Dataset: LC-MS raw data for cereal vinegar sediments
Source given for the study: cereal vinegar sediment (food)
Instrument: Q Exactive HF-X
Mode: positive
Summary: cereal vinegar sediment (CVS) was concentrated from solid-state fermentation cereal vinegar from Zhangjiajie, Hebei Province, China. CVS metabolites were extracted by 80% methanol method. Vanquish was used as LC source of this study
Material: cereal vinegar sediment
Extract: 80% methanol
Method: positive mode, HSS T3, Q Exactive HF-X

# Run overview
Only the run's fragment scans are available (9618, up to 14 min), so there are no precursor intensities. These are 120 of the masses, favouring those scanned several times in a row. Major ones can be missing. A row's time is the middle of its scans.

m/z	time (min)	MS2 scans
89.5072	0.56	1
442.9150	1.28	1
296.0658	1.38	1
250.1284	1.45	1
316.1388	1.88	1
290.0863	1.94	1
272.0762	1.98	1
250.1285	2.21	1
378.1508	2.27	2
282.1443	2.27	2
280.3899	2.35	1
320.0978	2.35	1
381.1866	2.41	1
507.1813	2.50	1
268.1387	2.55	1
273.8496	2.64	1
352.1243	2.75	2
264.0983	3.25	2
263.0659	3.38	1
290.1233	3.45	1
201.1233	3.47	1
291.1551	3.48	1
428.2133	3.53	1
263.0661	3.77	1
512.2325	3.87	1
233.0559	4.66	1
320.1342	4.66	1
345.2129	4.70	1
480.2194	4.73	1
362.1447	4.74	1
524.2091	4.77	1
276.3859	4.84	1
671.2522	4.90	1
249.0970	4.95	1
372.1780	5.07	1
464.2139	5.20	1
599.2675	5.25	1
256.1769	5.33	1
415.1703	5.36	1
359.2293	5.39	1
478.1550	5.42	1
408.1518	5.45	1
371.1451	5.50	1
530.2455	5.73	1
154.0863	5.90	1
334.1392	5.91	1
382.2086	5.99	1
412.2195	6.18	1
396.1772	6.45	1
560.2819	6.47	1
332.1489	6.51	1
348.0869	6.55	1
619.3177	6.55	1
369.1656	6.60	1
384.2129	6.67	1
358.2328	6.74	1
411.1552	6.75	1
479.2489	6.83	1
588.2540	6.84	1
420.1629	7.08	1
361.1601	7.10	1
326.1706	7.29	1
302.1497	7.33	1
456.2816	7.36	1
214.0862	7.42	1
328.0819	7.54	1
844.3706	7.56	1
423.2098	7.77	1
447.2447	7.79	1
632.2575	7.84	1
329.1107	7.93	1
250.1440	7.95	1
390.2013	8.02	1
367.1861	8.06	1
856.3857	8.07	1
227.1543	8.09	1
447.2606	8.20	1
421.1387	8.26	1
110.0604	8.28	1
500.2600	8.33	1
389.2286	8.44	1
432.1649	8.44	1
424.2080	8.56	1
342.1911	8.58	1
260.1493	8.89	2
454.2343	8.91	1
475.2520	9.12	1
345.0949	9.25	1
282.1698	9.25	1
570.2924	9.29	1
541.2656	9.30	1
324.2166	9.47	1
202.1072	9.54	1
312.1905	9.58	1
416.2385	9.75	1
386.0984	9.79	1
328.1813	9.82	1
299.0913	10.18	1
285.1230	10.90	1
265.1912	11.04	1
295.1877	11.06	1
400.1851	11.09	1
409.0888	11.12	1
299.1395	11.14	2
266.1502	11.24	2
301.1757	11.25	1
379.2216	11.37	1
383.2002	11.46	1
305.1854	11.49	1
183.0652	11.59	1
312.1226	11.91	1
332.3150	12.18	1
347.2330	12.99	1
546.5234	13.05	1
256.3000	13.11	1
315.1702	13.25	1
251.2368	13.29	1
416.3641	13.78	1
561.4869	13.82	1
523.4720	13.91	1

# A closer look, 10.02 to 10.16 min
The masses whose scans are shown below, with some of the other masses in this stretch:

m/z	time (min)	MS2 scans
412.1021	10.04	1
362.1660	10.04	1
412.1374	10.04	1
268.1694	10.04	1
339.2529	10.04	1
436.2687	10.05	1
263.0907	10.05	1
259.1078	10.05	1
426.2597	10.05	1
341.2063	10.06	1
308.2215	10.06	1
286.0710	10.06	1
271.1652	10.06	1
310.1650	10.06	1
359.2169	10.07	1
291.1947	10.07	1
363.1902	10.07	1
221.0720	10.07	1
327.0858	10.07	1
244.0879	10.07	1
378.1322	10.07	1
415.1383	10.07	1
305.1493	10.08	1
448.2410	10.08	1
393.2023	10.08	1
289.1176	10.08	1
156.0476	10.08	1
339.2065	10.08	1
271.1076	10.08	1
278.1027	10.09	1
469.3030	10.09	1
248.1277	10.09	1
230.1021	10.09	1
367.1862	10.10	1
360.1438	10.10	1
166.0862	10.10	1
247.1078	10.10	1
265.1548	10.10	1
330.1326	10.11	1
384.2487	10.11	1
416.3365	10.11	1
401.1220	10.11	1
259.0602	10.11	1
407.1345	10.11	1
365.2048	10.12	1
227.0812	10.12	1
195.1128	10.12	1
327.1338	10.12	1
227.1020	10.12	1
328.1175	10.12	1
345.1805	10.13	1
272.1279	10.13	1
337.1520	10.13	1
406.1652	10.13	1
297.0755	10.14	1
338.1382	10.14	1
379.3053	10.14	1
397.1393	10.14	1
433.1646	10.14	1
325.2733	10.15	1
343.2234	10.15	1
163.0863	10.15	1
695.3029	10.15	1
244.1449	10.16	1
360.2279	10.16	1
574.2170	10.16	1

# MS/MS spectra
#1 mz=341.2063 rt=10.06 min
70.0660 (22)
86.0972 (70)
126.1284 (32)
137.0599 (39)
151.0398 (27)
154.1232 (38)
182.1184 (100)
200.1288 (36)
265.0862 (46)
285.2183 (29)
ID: Tentative composition C17H29N2O5+. A better scan would help confirm this.
Peak formulas, by exact mass: 285.2183: C15H29N2O3+ loss of C2O2; 200.1288: C10H18NO3+ loss of C7H11NO2; 182.1184: C10H16NO2+ loss of C7H13NO3; 154.1232: C9H16NO+ loss of C8H13NO4; 151.0398: C8H7O3+ loss of C9H22N2O2; 137.0599: C8H9O2+; 126.1284: C8H16N+; 86.0972: C5H12N+; 70.0660: C4H8N+

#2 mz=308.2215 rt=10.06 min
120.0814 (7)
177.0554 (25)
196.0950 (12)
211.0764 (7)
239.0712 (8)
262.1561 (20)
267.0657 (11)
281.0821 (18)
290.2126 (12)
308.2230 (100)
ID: Neutral losses: H2O to 290.2126. Low-mass fragments fit 120.0814 C8H10N+.

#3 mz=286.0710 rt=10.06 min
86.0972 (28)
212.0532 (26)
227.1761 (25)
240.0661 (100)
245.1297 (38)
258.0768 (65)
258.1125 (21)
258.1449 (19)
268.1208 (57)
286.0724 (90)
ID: Ion formula C15H12NO5+; adduct and structure open.

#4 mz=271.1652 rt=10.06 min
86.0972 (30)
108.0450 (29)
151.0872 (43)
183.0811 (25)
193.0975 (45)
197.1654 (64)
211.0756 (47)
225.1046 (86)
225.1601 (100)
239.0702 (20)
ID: C13H23N2O4+; most likely C13H22N2O4 as [M+H]+. No structure assigned.
Peak formulas, by exact mass: 225.1601: C12H21N2O2+ loss of CH2O2; 197.1654: C11H21N2O+ loss of C2H2O3; 193.0975: C10H13N2O2+; 151.0872: C8H11N2O+ loss of C5H12O3; 108.0450: C6H6NO+ loss of C7H17NO3; 86.0972: C5H12N+ loss of C8H11NO4

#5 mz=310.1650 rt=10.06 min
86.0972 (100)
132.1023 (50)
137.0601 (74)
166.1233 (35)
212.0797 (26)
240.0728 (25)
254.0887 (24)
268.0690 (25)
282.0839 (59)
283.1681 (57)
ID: Tentative composition C16H24NO5+.
Peak formulas, by exact mass: 166.1233: C10H16NO+ loss of C6H8O4; 137.0601: C8H9O2+ loss of C8H15NO3; 132.1023: C6H14NO2+ loss of C10H10O3; 86.0972: C5H12N+

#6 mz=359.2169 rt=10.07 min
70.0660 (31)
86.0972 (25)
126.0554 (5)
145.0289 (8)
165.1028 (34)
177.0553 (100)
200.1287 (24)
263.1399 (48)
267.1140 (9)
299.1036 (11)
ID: Low-mass fragments fit 165.1028 C9H13N2O+, 86.0972 C5H12N+, 70.0660 C4H8N+.

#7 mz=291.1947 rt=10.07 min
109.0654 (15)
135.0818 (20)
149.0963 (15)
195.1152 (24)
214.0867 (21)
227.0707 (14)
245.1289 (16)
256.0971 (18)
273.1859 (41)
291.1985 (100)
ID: Neutral losses: H2O to 273.1859. Low-mass fragments fit 109.0654 C7H9O+.

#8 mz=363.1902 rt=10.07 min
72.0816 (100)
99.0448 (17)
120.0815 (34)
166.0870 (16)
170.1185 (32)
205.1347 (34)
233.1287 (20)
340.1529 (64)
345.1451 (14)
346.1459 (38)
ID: Low-mass fragments fit 170.1185 C9H16NO2+, 120.0815 C8H10N+, 99.0448 C5H7O2+, 72.0816 C4H10N+.

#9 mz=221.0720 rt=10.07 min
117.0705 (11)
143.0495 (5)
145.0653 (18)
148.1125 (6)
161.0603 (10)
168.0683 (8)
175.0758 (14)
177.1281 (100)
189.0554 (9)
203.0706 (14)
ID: Low-mass fragments fit 117.0705 C9H9+.

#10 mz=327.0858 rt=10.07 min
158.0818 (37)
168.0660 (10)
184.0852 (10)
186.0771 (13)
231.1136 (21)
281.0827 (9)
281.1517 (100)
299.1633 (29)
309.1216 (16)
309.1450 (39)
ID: Low-mass fragments fit 168.0660 C8H10NO3+, 158.0818 C7H12NO3+.

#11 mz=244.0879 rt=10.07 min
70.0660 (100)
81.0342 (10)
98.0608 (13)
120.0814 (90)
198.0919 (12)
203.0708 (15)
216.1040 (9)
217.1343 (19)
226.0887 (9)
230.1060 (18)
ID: Unknown.

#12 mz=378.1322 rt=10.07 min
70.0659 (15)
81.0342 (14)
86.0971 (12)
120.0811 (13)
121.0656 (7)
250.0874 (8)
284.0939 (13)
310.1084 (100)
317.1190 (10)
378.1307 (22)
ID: Low-mass fragments fit 121.0656 C8H9O+, 120.0811 C8H10N+, 86.0971 C5H12N+, 81.0342 C5H5O+, 70.0659 C4H8N+. Tentative formulas, best first: C22H20NO5+, score 0.08.

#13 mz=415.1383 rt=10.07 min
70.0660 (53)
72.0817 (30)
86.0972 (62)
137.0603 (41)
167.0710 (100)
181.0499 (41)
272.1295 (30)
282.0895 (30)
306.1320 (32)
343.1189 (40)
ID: Low-mass fragments fit 86.0972 C5H12N+, 72.0817 C4H10N+, 70.0660 C4H8N+.

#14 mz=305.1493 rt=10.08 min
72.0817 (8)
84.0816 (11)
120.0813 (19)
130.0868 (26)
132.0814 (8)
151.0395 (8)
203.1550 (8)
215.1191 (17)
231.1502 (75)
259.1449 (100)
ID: Ion formula C16H21N2O4+; adduct and structure open.
Peak formulas, by exact mass: 259.1449: C15H19N2O2+ loss of CH2O2; 231.1502: C14H19N2O+ loss of C2H2O3; 215.1191: C13H15N2O+ loss of C3H6O3; 203.1550: C13H19N2+ loss of C3H2O4; 151.0395: C8H7O3+ loss of C8H14N2O; 132.0814: C9H10N+ loss of C7H11NO4; 130.0868: C6H12NO2+ loss of C10H9NO2; 120.0813: C8H10N+ loss of C8H11NO4; 84.0816: C5H10N+; 72.0817: C4H10N+

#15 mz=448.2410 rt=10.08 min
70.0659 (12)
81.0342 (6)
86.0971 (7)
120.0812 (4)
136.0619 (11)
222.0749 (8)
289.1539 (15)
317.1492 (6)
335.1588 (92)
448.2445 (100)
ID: Low-mass fragments fit 86.0971 C5H12N+, 81.0342 C5H5O+, 70.0659 C4H8N+.

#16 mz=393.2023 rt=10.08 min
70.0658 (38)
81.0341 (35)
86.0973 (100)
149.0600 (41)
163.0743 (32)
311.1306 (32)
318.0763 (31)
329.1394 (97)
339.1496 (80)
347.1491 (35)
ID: Low-mass fragments fit 86.0973 C5H12N+, 81.0341 C5H5O+, 70.0658 C4H8N+.

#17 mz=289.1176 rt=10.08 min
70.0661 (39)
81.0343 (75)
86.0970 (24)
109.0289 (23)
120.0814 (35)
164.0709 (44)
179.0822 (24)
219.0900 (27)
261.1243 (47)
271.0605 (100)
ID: Neutral losses: CO to 261.1243. Low-mass fragments fit 120.0814 C8H10N+, 109.0289 C6H5O2+, 86.0970 C5H12N+, 81.0343 C5H5O+.

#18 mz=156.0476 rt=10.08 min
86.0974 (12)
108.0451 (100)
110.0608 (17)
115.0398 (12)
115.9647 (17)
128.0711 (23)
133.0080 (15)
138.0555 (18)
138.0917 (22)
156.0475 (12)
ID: C7H10NOS+; most likely C7H9NOS as [M+H]+. No structure assigned.

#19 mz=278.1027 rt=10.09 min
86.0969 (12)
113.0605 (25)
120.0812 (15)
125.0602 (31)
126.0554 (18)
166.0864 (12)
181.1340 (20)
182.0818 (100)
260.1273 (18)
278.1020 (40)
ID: Tentative composition C14H16NO5+.
Peak formulas, by exact mass: 278.1020: C14H16NO5+ (precursor); 182.0818: C9H12NO3+ loss of C5H4O2; 166.0864: C9H12NO2+ loss of C5H4O3; 126.0554: C6H8NO2+ loss of C8H8O3; 125.0602: C7H9O2+ loss of C7H7NO3; 120.0812: C8H10N+ loss of C6H6O5; 113.0605: C6H9O2+ loss of C8H7NO3

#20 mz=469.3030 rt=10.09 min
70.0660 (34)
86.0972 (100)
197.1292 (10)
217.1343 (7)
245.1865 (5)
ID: Low-mass fragments fit 86.0972 C5H12N+, 70.0660 C4H8N+. Tentative formulas, best first: C21H46N2O7P+, score 0.09.

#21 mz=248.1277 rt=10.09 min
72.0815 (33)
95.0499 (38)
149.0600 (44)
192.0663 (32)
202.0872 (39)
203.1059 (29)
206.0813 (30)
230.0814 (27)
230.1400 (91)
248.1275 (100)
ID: Neutral losses: C3H6 to 206.0813, C2H6O to 202.0872, C4H8 to 192.0663. Low-mass fragments fit 95.0499 C6H7O+, 72.0815 C4H10N+.

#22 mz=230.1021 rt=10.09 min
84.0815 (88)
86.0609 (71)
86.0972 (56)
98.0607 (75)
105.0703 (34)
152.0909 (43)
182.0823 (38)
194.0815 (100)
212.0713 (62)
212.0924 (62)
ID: Ion formula C10H16NO5+; adduct and structure open.
Peak formulas, by exact mass: 212.0924: C10H14NO4+ loss of H2O; 194.0815: C10H12NO3+ loss of 2 H2O; 182.0823: C9H12NO3+ loss of CH4O2; 105.0703: C8H9+ loss of C2H7NO5; 98.0607: C5H8NO+ loss of C5H8O4; 86.0972: C5H12N+ loss of C5H4O5; 86.0609: C4H8NO+ loss of C6H8O4; 84.0815: C5H10N+ loss of C5H6O5

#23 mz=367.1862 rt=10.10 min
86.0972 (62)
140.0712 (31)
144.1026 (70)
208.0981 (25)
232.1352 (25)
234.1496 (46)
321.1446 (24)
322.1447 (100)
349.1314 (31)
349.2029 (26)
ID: Tentative composition C18H27N2O6+.
Peak formulas, by exact mass: 234.1496: C14H20NO2+ loss of C4H7NO4; 232.1352: C14H18NO2+ loss of C4H9NO4; 208.0981: C11H14NO3+ loss of C7H13NO3; 144.1026: C7H14NO2+; 140.0712: C7H10NO2+; 86.0972: C5H12N+

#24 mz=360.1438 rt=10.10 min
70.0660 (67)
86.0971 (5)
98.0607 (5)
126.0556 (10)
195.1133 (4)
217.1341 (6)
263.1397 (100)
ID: Tentative composition C19H22NO6+. Another ion of the same compound would help confirm this.

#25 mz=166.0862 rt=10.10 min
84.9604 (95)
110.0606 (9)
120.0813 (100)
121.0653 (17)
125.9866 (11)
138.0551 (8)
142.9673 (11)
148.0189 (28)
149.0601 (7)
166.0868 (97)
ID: C9H12NO2+; most likely C9H11NO2 as [M+H]+. No structure assigned.

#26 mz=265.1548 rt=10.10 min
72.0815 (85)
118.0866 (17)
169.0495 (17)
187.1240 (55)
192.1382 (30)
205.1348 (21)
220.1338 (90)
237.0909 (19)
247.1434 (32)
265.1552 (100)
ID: C14H21N2O3+; most likely C14H20N2O3 as [M+H]+. No structure assigned.
Peak formulas, by exact mass: 265.1552: C14H21N2O3+ (precursor); 220.1338: C13H18NO2+ loss of CH3NO; 205.1348: C12H17N2O+ loss of C2H4O2; 192.1382: C12H18NO+ loss of C2H3NO2; 187.1240: C12H15N2+ loss of C2H6O3; 118.0866: C5H12NO2+ loss of C9H9NO; 72.0815: C4H10N+ loss of C10H11NO3

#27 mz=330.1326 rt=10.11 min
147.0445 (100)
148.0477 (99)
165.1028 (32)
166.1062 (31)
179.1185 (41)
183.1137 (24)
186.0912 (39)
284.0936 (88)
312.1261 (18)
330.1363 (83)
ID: Tentative composition C18H20NO5+. A better scan would help confirm this.

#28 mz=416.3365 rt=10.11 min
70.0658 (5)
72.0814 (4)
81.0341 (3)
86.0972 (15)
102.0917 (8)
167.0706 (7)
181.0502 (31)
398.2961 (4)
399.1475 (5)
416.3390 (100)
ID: Tentative composition C23H46NO5+.
Peak formulas, by exact mass: 416.3390: C23H46NO5+ (precursor); 167.0706: C9H11O3+; 102.0917: C5H12NO+; 86.0972: C5H12N+; 81.0341: C5H5O+; 72.0814: C4H10N+; 70.0658: C4H8N+

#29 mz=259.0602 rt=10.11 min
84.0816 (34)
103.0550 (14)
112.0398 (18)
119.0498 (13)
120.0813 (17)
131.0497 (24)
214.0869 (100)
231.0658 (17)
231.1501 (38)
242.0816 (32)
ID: Neutral losses: CO to 231.0658. Low-mass fragments fit 112.0398 C5H6NO2+, 103.0550 C8H7+, 84.0816 C5H10N+.

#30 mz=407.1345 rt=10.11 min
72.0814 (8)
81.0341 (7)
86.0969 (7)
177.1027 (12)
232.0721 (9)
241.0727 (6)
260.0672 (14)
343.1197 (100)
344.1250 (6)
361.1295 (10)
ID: Neutral losses: CH2O2 + H2O to 343.1197. Low-mass fragments fit 86.0969 C5H12N+, 81.0341 C5H5O+, 72.0814 C4H10N+.

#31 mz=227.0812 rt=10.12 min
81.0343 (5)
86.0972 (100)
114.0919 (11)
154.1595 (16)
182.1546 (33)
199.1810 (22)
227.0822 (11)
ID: Tentative composition C13H11N2O2+. The call may need more than this one scan. Some main peaks are unassigned, so the spectrum may be mixed.

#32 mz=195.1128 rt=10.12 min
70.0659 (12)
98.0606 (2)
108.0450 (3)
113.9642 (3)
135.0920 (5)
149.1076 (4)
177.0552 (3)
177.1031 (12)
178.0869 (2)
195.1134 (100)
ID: Ion formula C10H15N2O2+; adduct and structure open.
Peak formulas, by exact mass: 195.1134: C10H15N2O2+ (precursor); 178.0869: C10H12NO2+ loss of NH3; 177.1031: C10H13N2O+ loss of H2O; 149.1076: C9H13N2+ loss of CH2O2; 135.0920: C8H11N2+ loss of C2H4O2; 108.0450: C6H6NO+ loss of C4H9NO; 98.0606: C5H8NO+ loss of C5H7NO; 70.0659: C4H8N+ loss of C6H7NO2

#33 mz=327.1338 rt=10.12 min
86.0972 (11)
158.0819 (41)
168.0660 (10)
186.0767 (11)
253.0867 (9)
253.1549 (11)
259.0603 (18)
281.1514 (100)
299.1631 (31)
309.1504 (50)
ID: Low-mass fragments fit 168.0660 C8H10NO3+, 158.0819 C7H12NO3+, 86.0972 C5H12N+.

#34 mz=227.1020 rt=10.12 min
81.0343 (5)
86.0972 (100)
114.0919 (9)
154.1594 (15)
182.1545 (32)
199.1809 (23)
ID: Tentative composition C10H15N2O4+. The call may need more than this one scan.
Peak formulas, by exact mass: 114.0919: C6H12NO+ loss of C4H3NO3; 86.0972: C5H12N+ loss of C5H3NO4; 81.0343: C5H5O+ loss of C5H10N2O3
Possible structures for C10H14N2O4 [M+H]+ (probability): Cyclo(Pro-Glu), O=C(O)CCC1NC(=O)C2CCCN2C1=O: 0.13; other: 0.87

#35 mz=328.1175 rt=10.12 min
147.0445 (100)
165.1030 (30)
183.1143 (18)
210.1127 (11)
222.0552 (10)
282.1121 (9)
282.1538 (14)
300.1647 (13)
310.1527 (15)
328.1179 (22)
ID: Tentatively N-Coumaroyltyrosine, O=C(C=Cc1ccc(O)cc1)NC(Cc1ccc(O)cc1)C(=O)O or a related isomer (C18H17NO5, [M+H]+).
Peak formulas, by exact mass: 328.1179: C18H18NO5+ (precursor); 222.0552: C14H8NO2+ loss of C4H10O3; 147.0445: C9H7O2+ loss of C9H11NO3
Possible structures for C18H17NO5 [M+H]+ (probability): N-Coumaroyltyrosine, O=C(C=Cc1ccc(O)cc1)NC(Cc1ccc(O)cc1)C(=O)O: 0.14; other: 0.86

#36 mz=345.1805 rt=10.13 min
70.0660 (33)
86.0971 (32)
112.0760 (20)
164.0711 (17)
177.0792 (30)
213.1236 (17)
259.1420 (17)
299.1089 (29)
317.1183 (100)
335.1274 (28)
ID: Tentative composition C19H25N2O4+. The call may need more than this one scan.
Peak formulas, by exact mass: 213.1236: C10H17N2O3+ loss of C9H8O; 177.0792: C10H11NO2+•; 164.0711: C9H10NO2+ loss of C10H15NO2; 112.0760: C6H10NO+; 86.0971: C5H12N+; 70.0660: C4H8N+

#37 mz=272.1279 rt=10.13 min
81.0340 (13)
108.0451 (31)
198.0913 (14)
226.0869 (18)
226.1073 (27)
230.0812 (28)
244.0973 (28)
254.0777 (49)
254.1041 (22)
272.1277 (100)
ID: C16H18NO3+; most likely C16H17NO3 as [M+H]+. No structure assigned.
Peak formulas, by exact mass: 272.1277: C16H18NO3+ (precursor); 244.0973: C14H14NO3+ loss of C2H4; 226.0869: C14H12NO2+ loss of C2H6O; 198.0913: C13H12NO+ loss of C3H6O2; 108.0451: C6H6NO+ loss of C10H12O2; 81.0340: C5H5O+ loss of C11H13NO2

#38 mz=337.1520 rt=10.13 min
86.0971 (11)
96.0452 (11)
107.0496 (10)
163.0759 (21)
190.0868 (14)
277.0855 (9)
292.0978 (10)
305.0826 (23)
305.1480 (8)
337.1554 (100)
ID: Tentative composition C18H22N2NaO3+. Another ion of the same compound would help confirm this.
Peak formulas, by exact mass: 337.1554: C18H22N2NaO3+ (precursor); 277.0855: C16H14NaO3+ loss of C2H8N2; 190.0868: C11H12NO2+ loss of C7H10NNaO; 163.0759: C10H11O2+ loss of C8H11N2NaO; 107.0496: C7H7O+; 96.0452: C5H6NO+; 86.0971: C5H12N+

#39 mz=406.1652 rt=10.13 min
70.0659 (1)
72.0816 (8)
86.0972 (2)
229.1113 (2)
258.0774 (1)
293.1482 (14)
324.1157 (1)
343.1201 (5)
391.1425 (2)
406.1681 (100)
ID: Low-mass fragments fit 86.0972 C5H12N+, 72.0816 C4H10N+, 70.0659 C4H8N+.

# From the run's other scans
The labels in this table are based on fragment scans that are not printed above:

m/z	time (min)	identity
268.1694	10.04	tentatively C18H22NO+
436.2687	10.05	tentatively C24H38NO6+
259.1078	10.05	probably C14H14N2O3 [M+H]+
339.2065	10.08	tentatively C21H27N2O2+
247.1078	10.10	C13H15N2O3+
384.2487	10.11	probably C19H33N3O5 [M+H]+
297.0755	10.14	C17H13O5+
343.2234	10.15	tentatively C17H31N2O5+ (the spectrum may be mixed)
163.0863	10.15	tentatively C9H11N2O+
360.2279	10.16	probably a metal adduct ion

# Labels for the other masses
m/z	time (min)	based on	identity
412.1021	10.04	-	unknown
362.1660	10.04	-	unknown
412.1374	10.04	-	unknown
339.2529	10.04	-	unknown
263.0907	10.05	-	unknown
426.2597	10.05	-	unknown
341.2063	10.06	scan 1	tentatively C17H29N2O5+
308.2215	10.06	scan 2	unknown
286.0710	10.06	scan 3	probably C15H12NO5+
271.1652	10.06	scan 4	probably C13H22N2O4 [M+H]+
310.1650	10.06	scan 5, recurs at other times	tentatively C16H24NO5+ (perhaps background, or a peak's tail)
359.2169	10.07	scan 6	unknown
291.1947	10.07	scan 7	unknown
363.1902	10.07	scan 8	unknown
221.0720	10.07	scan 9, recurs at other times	unknown (perhaps background, or a peak's tail)
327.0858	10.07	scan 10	unknown
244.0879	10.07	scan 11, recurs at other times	unknown (perhaps background, or a peak's tail)
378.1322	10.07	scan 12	unknown
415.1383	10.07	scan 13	unknown
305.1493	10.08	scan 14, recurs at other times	C16H21N2O4+ (perhaps background, or a peak's tail)
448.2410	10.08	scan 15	unknown
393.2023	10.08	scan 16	unknown
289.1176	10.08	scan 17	unknown
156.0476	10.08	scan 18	probably C7H9NOS [M+H]+
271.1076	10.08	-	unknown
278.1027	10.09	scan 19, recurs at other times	tentatively C14H16NO5+ (perhaps background, or a peak's tail)
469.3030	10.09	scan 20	unknown
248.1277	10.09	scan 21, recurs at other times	unknown (perhaps background, or a peak's tail)
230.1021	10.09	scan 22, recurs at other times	C10H16NO5+ (perhaps background, or a peak's tail)
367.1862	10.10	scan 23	tentatively C18H27N2O6+
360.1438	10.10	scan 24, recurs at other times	tentatively C19H22NO6+ (perhaps background, or a peak's tail)
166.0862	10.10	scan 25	probably C9H11NO2 [M+H]+
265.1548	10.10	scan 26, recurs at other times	probably C14H20N2O3 [M+H]+ (perhaps background, or a peak's tail)
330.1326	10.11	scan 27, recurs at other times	tentatively C18H20NO5+ (perhaps background, or a peak's tail)
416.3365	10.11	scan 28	tentatively C23H46NO5+
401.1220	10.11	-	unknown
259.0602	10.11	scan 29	unknown
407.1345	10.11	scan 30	unknown
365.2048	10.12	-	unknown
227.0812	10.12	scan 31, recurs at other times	tentatively C13H11N2O2+ (the spectrum may be mixed) (perhaps background, or a peak's tail)
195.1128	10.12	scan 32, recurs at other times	C10H15N2O2+ (perhaps background, or a peak's tail)
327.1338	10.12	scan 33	unknown
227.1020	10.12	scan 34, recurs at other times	tentatively C10H15N2O4+ (perhaps background, or a peak's tail)
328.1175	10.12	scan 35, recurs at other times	tentatively N-Coumaroyltyrosine or an isomer, C18H17NO5 [M+H]+ (perhaps background, or a peak's tail)
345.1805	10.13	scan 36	tentatively C19H25N2O4+
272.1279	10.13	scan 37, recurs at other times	probably C16H17NO3 [M+H]+ (perhaps background, or a peak's tail)
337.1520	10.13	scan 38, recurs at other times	tentatively C18H22N2NaO3+ (perhaps background, or a peak's tail)
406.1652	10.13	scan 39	unknown
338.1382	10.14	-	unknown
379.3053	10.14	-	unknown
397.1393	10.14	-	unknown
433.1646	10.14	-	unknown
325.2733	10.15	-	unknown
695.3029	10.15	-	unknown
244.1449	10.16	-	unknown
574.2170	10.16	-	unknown